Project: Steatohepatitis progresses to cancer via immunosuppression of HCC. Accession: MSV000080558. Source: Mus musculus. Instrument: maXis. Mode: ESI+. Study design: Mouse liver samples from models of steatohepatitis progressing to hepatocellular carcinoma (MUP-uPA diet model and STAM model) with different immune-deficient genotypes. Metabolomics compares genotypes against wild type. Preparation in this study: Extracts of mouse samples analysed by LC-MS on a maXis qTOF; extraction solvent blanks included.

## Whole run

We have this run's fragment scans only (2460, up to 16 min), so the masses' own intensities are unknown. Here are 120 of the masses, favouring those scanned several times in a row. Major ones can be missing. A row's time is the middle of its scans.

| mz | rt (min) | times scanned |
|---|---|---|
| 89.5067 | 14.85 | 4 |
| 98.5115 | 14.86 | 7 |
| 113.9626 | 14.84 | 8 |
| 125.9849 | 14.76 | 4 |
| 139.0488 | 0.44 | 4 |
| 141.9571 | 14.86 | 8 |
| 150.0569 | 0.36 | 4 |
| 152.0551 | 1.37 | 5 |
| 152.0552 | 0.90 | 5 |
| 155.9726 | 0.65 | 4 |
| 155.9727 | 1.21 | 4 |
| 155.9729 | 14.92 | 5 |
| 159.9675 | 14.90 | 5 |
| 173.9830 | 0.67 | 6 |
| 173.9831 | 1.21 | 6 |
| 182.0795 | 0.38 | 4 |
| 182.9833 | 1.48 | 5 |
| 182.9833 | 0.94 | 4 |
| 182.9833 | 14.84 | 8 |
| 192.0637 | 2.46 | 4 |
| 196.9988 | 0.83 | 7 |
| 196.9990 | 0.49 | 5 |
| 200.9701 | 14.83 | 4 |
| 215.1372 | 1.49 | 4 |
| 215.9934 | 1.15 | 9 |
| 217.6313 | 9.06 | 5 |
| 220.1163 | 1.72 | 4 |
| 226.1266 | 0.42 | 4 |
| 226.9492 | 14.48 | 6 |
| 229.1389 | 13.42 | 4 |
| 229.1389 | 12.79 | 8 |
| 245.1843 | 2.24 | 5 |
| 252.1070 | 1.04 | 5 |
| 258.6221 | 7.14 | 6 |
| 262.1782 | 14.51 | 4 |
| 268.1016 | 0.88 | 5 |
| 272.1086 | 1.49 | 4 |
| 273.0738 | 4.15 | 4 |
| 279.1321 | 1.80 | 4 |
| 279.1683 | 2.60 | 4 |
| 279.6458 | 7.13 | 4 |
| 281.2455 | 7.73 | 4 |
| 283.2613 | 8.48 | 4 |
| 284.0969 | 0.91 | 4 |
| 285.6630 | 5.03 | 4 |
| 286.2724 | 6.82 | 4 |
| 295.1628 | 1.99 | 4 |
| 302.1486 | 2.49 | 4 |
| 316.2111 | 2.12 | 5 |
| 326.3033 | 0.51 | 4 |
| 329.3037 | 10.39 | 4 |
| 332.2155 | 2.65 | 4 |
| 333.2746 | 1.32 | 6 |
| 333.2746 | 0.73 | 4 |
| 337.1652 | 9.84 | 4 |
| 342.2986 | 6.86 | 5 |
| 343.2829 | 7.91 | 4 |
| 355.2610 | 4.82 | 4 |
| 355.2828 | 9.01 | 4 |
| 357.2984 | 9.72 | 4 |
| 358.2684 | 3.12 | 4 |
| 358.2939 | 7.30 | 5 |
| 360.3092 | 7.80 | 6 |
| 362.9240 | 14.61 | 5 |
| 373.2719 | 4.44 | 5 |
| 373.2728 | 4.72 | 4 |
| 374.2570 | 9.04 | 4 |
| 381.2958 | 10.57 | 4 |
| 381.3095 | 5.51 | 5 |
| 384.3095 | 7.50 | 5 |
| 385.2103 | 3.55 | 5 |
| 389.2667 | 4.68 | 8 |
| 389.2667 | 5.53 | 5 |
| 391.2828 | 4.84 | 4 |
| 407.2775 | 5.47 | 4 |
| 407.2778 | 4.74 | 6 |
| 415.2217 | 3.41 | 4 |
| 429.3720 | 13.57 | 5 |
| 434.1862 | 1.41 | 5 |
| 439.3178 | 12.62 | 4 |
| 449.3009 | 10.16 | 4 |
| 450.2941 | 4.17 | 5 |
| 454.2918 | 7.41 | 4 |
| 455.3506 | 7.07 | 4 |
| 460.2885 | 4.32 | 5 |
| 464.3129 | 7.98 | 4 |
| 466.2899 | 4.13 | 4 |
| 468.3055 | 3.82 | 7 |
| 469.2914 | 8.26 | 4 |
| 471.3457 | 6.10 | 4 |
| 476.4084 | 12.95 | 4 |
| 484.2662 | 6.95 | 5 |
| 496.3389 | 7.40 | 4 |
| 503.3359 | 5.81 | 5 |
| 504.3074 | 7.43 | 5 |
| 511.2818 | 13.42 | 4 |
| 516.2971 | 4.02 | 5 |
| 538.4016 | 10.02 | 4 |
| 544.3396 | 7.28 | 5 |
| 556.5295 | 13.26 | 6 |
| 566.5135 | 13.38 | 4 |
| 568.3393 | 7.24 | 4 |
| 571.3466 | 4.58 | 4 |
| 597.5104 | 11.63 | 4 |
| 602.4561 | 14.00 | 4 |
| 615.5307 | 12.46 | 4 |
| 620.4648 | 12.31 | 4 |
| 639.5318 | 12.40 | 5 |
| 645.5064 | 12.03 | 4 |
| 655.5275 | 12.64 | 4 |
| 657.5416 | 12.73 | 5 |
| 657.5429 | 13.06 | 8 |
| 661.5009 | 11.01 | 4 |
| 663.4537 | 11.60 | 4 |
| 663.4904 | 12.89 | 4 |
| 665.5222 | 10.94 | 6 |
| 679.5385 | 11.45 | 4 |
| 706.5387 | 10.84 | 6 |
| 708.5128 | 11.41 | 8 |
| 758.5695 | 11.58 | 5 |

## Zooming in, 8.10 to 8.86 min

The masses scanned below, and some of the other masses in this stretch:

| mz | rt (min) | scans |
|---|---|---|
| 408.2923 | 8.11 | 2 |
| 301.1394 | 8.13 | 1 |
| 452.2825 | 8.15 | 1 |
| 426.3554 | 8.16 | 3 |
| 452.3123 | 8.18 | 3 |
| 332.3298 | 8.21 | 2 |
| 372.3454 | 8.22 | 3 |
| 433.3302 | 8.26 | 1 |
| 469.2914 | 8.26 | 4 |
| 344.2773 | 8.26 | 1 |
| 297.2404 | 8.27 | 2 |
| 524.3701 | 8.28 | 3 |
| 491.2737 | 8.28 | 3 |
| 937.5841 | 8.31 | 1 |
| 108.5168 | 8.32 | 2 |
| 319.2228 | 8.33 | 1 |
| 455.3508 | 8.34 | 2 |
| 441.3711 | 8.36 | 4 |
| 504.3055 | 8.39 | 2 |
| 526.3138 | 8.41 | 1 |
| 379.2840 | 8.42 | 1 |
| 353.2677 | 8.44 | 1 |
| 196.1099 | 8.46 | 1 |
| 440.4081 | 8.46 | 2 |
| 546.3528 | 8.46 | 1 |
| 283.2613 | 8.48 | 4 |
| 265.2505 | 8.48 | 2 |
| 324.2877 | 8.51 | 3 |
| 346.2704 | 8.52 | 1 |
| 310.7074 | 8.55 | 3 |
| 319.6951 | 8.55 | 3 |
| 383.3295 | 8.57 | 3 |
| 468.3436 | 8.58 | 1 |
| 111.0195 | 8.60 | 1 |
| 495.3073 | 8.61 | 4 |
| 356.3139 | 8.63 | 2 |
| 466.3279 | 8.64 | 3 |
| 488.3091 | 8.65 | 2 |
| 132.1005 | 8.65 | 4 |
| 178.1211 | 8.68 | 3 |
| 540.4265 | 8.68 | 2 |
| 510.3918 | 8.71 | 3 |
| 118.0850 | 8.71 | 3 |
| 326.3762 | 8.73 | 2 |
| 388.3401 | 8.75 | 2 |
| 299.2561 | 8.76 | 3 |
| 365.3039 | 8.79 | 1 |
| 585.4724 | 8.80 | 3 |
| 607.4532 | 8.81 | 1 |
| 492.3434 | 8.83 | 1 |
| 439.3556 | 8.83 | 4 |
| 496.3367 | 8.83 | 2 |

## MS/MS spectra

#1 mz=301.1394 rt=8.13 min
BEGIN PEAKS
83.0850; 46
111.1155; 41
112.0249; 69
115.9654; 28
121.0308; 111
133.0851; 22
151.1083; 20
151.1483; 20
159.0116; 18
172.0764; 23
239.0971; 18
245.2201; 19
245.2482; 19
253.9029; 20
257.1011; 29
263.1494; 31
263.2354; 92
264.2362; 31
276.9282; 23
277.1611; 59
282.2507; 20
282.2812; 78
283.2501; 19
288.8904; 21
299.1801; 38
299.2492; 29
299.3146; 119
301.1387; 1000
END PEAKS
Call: Best ion formula, uncertain: C16H22NaO4+. A better scan would help confirm this.

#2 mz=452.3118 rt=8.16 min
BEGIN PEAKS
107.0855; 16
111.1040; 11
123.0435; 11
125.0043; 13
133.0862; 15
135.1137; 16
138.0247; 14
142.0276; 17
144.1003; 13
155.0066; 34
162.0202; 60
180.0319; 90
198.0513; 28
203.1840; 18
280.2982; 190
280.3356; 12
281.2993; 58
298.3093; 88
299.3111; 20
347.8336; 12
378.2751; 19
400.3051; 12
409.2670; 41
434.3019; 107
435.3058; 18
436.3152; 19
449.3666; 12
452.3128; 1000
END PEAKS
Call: Likely formula C22H46NO6P ([M+H]+, ion C22H47NO6P+).
Peaks: m/z 452.3128 C22H47NO6P+ precursor; m/z 434.3019 C22H45NO5P+ (loss of H2O); m/z 409.2670 C20H42O6P+ (loss of C2H5N); m/z 378.2751 C19H41NO4P+ (loss of C3H6O2); m/z 298.3093 C19H40NO+; m/z 280.2982 C19H38N+; m/z 198.0513 C5H13NO5P+; m/z 144.1003 C7H14NO2+; m/z 123.0435 C7H7O2+; m/z 107.0855 C8H11+

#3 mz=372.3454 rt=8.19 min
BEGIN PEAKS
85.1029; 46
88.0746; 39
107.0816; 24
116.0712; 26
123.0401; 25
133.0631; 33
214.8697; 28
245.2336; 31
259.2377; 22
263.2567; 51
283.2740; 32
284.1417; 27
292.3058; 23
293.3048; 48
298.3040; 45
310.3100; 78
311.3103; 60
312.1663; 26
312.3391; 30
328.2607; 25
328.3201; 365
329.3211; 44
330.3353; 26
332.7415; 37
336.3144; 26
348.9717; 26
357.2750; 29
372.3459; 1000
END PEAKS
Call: Best ion formula, uncertain: C22H46NO3+.
Peaks: m/z 372.3459 C22H46NO3+ precursor; m/z 330.3353 C20H44NO2+ (loss of C2H2O); m/z 328.3201 C20H42NO2+ (loss of C2H4O); m/z 310.3100 C20H40NO+ (loss of C2H6O2); m/z 259.2377 C19H31+; m/z 88.0746 C4H10NO+

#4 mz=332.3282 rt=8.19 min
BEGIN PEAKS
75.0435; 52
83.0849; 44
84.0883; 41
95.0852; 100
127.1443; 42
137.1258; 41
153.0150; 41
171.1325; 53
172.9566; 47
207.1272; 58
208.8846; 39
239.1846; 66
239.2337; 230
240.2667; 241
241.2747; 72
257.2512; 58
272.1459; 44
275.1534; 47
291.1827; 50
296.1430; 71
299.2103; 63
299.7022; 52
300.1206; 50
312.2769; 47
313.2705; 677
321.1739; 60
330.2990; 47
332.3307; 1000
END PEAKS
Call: The ion is C23H42N+. A better scan would help confirm this.

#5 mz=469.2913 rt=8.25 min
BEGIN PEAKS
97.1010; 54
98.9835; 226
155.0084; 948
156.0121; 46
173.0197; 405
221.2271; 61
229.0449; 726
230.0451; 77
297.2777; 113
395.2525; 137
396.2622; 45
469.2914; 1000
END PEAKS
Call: Lipid LPG O-16:1 (C22H45O8P, [M+H]+); chains and positions are not fixed.
Peaks: m/z 469.2914 C22H46O8P+ precursor; m/z 395.2525 C19H40O6P+ (loss of C3H6O2); m/z 297.2777 C19H37O2+; m/z 229.0449 C6H14O7P+; m/z 173.0197 C3H10O6P+; m/z 155.0084 C3H8O5P+; m/z 98.9835 H4O4P+; m/z 97.1010 C7H13+

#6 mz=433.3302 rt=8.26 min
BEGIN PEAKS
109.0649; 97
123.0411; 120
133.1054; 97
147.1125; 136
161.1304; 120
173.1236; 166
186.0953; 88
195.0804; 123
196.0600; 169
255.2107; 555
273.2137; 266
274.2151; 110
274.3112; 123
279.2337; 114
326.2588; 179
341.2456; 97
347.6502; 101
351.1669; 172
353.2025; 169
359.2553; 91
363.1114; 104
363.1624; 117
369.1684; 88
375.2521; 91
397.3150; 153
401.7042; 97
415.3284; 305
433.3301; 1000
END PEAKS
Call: Best ion formula, uncertain: C27H45O4+.

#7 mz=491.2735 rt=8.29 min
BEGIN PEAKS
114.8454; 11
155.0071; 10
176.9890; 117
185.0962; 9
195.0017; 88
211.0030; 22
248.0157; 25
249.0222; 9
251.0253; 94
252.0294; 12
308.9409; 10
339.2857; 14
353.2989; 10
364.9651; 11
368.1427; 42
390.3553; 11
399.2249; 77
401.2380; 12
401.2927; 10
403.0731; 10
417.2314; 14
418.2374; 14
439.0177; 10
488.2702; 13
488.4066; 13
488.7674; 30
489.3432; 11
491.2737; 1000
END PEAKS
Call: Comes out with scan 5, and the two masses fit one molecule, C22H45O8P, as [M+H]+ there and [M+Na]+ here. That would make the ion C22H45NaO8P+.
Peaks: m/z 491.2737 C22H45NaO8P+ precursor; m/z 417.2314 C19H39NaO6P+ (loss of C3H6O2); m/z 353.2989 C20H42NaO3+; m/z 195.0017 C3H9NaO6P+; m/z 185.0962 C13H13O+

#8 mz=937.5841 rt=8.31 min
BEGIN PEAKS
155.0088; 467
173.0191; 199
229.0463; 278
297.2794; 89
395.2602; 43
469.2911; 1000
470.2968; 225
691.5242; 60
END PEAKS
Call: Best ion formula, uncertain: C44H91O16P2+.
Peaks: m/z 173.0191 C3H10O6P+; m/z 155.0088 C3H8O5P+

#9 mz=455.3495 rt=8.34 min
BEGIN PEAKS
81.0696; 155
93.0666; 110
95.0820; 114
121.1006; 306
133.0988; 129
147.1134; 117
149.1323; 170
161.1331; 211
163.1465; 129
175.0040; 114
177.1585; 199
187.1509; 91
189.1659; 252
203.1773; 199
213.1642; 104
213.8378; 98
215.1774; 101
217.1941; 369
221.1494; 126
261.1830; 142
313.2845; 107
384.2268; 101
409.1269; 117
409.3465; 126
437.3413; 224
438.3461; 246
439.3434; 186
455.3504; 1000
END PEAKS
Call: The ion is C30H47O3+.

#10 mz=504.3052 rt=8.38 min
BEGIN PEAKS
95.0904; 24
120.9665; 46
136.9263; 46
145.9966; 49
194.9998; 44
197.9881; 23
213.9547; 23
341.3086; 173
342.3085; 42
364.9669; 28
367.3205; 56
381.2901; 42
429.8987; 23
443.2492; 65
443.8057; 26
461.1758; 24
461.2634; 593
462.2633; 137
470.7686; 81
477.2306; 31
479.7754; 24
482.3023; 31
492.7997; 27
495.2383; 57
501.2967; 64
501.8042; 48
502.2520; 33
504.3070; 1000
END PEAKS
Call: No confident formula. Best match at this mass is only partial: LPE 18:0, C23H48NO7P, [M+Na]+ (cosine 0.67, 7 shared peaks).

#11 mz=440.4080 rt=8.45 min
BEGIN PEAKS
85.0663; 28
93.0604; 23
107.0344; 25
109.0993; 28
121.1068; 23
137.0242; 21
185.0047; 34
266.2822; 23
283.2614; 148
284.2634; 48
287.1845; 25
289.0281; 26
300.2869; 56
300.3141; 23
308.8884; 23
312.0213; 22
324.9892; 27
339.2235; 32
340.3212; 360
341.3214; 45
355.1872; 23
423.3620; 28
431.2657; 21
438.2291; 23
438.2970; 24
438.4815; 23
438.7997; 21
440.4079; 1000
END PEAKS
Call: Best ion formula, uncertain: C27H54NO3+. A better scan would help confirm this.
Peaks: m/z 440.4079 C27H54NO3+ precursor; m/z 340.3212 C21H42NO2+; m/z 300.2869 C18H38NO2+; m/z 283.2614 C18H35O2+; m/z 266.2822 C18H36N+; m/z 109.0993 C8H13+

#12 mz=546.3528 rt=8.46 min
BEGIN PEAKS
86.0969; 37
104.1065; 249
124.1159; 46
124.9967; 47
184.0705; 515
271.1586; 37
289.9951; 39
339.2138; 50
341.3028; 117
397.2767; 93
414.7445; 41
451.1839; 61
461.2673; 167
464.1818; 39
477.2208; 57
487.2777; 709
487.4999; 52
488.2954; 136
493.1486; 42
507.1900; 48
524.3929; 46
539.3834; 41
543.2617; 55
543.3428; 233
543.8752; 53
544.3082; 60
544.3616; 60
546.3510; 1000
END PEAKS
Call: Likely the lipid LPC 18:0 (C26H54NO7P, [M+Na]+).
Peaks: m/z 546.3510 C26H54NNaO7P+ precursor; m/z 487.2777 C23H45NaO7P+ (loss of C3H9N); m/z 341.3028 C21H41O3+; m/z 104.1065 C5H14NO+; m/z 86.0969 C5H12N+

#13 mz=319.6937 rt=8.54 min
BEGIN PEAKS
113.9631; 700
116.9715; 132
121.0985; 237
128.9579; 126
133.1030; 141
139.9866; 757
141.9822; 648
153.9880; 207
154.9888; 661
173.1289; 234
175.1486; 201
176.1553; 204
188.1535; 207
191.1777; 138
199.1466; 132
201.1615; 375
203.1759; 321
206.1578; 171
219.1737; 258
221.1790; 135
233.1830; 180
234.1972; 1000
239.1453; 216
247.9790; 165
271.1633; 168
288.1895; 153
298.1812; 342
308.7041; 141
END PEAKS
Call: No confident formula. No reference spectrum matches.

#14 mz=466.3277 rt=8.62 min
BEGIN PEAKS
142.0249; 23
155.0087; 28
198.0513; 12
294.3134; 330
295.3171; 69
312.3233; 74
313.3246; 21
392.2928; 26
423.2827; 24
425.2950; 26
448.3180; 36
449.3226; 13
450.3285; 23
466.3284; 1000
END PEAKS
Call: Likely formula C23H48NO6P ([M+H]+, ion C23H49NO6P+). Likely class: Glycerophospholipids.
Structure candidates for C23H48NO6P [M+H]+, most likely first: CCCCCCCCC=CCCCCCCCCNCCOP(=O)(O)OCC(O)CO (in silico) (0.09); none of these (0.91)
Peaks: m/z 466.3284 C23H49NO6P+ precursor; m/z 448.3180 C23H47NO5P+ (loss of H2O); m/z 423.2827 C21H44O6P+ (loss of C2H5N); m/z 312.3233 C20H42NO+; m/z 294.3134 C20H40N+; m/z 155.0087 C3H8O5P+; m/z 142.0249 C2H9NO4P+

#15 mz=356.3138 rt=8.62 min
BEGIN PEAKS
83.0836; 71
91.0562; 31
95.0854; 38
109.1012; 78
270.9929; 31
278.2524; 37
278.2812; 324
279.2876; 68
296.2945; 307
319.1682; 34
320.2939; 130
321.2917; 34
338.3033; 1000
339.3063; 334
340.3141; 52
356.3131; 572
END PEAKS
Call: A weak lead: Cer 21:1;O2, C21H41NO3, [M+H]+.
Peaks: m/z 356.3131 C21H42NO3+ precursor; m/z 338.3033 C21H40NO2+ (loss of H2O); m/z 320.2939 C21H38NO+ (loss of 2 H2O); m/z 296.2945 C19H38NO+ (loss of C2H4O2); m/z 278.2812 C19H36N+ (loss of C2H6O3); m/z 109.1012 C8H13+; m/z 83.0836 C6H11+

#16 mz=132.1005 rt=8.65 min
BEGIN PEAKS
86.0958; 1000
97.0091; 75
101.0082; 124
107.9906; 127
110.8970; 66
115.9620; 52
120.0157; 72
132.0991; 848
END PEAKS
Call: Neutral losses: CH2O2 to 86.0958. Low-mass fragments fit 86.0958 C5H12N+. Often a marker: 86.0958 (leucine or isoleucine immonium); isomers are possible. Tentative formulas, best first: C6H14NO2+, score 0.17. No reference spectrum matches.

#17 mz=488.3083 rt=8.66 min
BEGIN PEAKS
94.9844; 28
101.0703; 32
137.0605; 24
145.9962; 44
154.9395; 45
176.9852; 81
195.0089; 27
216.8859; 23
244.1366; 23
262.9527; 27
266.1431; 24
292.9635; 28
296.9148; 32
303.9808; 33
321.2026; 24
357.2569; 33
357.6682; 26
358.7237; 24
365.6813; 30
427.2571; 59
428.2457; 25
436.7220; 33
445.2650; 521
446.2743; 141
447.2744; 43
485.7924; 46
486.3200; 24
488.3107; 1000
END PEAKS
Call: Elutes with scan 14, and the two masses fit one molecule, C23H48NO6P, as [M+H]+ there and [M+Na]+ here. Likely the lipid LPE O-18:1 (C23H48NO6P, [M+Na]+).
Peaks: m/z 488.3107 C23H48NNaO6P+ precursor; m/z 445.2650 C21H43NaO6P+ (loss of C2H5N); m/z 427.2571 C21H41NaO5P+ (loss of C2H7NO); m/z 145.9962 C2H6NNaO3P+

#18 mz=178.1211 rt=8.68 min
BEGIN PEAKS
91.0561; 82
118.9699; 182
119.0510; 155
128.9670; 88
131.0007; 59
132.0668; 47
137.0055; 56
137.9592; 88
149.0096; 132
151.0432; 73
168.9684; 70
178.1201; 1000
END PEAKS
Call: The ion is C11H16NO+. A better scan would help confirm this.

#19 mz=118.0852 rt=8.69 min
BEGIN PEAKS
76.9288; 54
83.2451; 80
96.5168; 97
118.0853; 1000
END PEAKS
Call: The ion is C5H12NO2+. A better scan would help confirm this.

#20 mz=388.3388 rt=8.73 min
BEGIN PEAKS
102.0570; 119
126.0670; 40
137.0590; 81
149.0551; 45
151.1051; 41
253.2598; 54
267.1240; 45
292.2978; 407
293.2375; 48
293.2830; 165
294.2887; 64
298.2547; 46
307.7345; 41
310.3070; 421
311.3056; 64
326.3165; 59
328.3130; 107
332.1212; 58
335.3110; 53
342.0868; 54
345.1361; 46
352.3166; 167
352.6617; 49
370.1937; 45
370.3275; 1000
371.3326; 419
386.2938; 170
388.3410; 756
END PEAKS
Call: Likely the lipid Cer 22:0;O3 (C22H45NO4, [M+H]+).
Peaks: m/z 388.3410 C22H46NO4+ precursor; m/z 370.3275 C22H44NO3+ (loss of H2O); m/z 352.3166 C22H42NO2+ (loss of 2 H2O); m/z 310.3070 C20H40NO+ (loss of C2H6O3); m/z 293.2830 C20H37O+; m/z 292.2978 C20H38N+; m/z 137.0590 C8H9O2+

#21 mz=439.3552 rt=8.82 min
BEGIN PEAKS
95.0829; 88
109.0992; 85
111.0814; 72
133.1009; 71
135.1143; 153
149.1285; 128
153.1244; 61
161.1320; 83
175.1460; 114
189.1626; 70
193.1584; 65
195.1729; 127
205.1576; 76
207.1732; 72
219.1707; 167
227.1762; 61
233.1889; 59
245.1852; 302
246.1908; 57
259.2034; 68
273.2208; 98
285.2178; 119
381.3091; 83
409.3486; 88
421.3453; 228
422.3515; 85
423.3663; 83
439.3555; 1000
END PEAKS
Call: The ion is C30H47O2+.
Peaks: m/z 439.3555 C30H47O2+ precursor; m/z 421.3453 C30H45O+ (loss of H2O); m/z 381.3091 C27H41O+ (loss of C3H6O); m/z 285.2178 C20H29O+; m/z 273.2208 C19H29O+; m/z 259.2034 C18H27O+; m/z 233.1889 C16H25O+; m/z 227.1762 C17H23+; m/z 219.1707 C15H23O+; m/z 207.1732 C14H23O+; m/z 205.1576 C14H21O+; m/z 195.1729 C13H23O+; m/z 193.1584 C13H21O+; m/z 189.1626 C14H21+; m/z 175.1460 C13H19+; m/z 161.1320 C12H17+; m/z 135.1143 C10H15+; m/z 133.1009 C10H13+; m/z 109.0992 C8H13+

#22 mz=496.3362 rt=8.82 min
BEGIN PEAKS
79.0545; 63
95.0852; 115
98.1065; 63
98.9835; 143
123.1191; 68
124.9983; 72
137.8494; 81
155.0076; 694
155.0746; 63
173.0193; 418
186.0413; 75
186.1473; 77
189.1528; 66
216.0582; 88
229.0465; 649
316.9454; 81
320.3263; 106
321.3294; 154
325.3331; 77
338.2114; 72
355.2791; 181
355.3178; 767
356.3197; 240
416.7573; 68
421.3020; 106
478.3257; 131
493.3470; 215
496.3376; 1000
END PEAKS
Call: The ion is C24H51NO7P+. Likely class: Glycerophospholipids. A better scan would help confirm this.
Peaks: m/z 496.3376 C24H51NO7P+ precursor; m/z 478.3257 C24H49NO6P+ (loss of H2O); m/z 421.3020 C22H46O5P+ (loss of C2H5NO2); m/z 355.3178 C22H43O3+; m/z 355.2791 C21H39O4+; m/z 320.3263 C22H42N+; m/z 186.1473 C10H20NO2+; m/z 173.0193 C3H10O6P+; m/z 155.0076 C3H8O5P+; m/z 124.9983 C2H6O4P+; m/z 98.9835 H4O4P+; m/z 95.0852 C7H11+; m/z 79.0545 C6H7+

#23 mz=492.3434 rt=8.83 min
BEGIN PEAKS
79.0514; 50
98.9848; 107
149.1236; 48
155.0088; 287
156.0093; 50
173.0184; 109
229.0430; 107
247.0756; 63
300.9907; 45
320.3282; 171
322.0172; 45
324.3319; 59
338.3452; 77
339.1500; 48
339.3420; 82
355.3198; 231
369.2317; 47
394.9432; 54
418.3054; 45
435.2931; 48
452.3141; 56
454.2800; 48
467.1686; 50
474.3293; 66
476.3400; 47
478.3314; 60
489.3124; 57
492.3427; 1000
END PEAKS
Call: The ion is C25H51NO6P+. A better scan would help confirm this.

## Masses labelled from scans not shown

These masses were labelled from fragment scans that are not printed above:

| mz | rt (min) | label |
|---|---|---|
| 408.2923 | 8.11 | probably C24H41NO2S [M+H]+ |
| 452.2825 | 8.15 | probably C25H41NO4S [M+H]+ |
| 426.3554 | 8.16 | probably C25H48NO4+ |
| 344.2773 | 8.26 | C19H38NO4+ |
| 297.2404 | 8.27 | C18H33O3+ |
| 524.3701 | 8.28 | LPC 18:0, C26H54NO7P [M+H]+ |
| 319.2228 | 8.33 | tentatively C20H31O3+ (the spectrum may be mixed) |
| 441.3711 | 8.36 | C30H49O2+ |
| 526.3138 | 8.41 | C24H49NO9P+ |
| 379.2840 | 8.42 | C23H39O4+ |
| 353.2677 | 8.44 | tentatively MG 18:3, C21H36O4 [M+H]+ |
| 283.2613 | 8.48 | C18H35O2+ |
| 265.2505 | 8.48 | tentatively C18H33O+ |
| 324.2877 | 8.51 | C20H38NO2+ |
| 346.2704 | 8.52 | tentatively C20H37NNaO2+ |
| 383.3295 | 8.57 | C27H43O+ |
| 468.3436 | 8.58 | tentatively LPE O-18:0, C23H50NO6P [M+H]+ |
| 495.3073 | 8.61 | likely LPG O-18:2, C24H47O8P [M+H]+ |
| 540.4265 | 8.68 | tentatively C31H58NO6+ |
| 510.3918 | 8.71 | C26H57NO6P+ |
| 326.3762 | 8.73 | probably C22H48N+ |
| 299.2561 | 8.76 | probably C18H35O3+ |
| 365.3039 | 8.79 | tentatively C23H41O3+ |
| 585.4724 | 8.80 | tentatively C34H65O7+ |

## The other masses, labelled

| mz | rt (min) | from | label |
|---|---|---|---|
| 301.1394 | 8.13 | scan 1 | tentatively C16H22NaO4+ |
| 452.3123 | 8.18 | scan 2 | probably C22H46NO6P [M+H]+ |
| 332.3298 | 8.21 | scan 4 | probably C23H42N+ |
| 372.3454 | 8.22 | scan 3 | tentatively C22H46NO3+ |
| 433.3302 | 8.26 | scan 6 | tentatively C27H45O4+ |
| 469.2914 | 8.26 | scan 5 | LPG O-16:1, C22H45O8P [M+H]+ |
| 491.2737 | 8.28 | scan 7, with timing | probably [M+Na]+ of the molecule that gives 469.2914 (LPG O-16:1) |
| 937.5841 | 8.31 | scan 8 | tentatively C44H91O16P2+ |
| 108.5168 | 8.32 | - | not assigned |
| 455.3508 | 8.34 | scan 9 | probably C30H47O3+ |
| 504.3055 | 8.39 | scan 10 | not assigned |
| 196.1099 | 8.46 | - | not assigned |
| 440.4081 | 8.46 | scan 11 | tentatively C27H54NO3+ |
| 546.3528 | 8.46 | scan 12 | likely LPC 18:0, C26H54NO7P [M+Na]+ |
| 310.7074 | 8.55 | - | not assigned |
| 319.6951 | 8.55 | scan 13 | not assigned |
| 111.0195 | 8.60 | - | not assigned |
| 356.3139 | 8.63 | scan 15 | tentatively Cer 21:1;O2, C21H41NO3 [M+H]+ |
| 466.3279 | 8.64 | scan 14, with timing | probably [M+H]+ of the molecule that gives 488.3091 (likely LPE O-18:1) |
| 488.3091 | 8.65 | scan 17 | likely LPE O-18:1, C23H48NO6P [M+Na]+ |
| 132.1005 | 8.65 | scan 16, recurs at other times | not assigned (perhaps background, or a peak's tail) |
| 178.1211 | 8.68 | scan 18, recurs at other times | probably C11H16NO+ (perhaps background, or a peak's tail) |
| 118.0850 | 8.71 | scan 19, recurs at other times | probably C5H12NO2+ (perhaps background, or a peak's tail) |
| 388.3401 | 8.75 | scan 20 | likely Cer 22:0;O3, C22H45NO4 [M+H]+ |
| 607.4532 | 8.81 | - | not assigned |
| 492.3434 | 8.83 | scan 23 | probably C25H51NO6P+ |
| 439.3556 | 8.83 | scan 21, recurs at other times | C30H47O2+ (perhaps background, or a peak's tail) |
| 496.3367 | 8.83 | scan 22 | probably C24H51NO7P+ |

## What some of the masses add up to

- At 8.26 min, 2 masses probably come from one molecule, LPG O-16:1 (C22H45O8P): 469.2914 [M+H]+ and 491.2737 [M+Na]+.
- At 8.65 min, 2 masses probably come from one molecule, likely LPE O-18:1 (C23H48NO6P): 488.3091 [M+Na]+ and 466.3279 [M+H]+.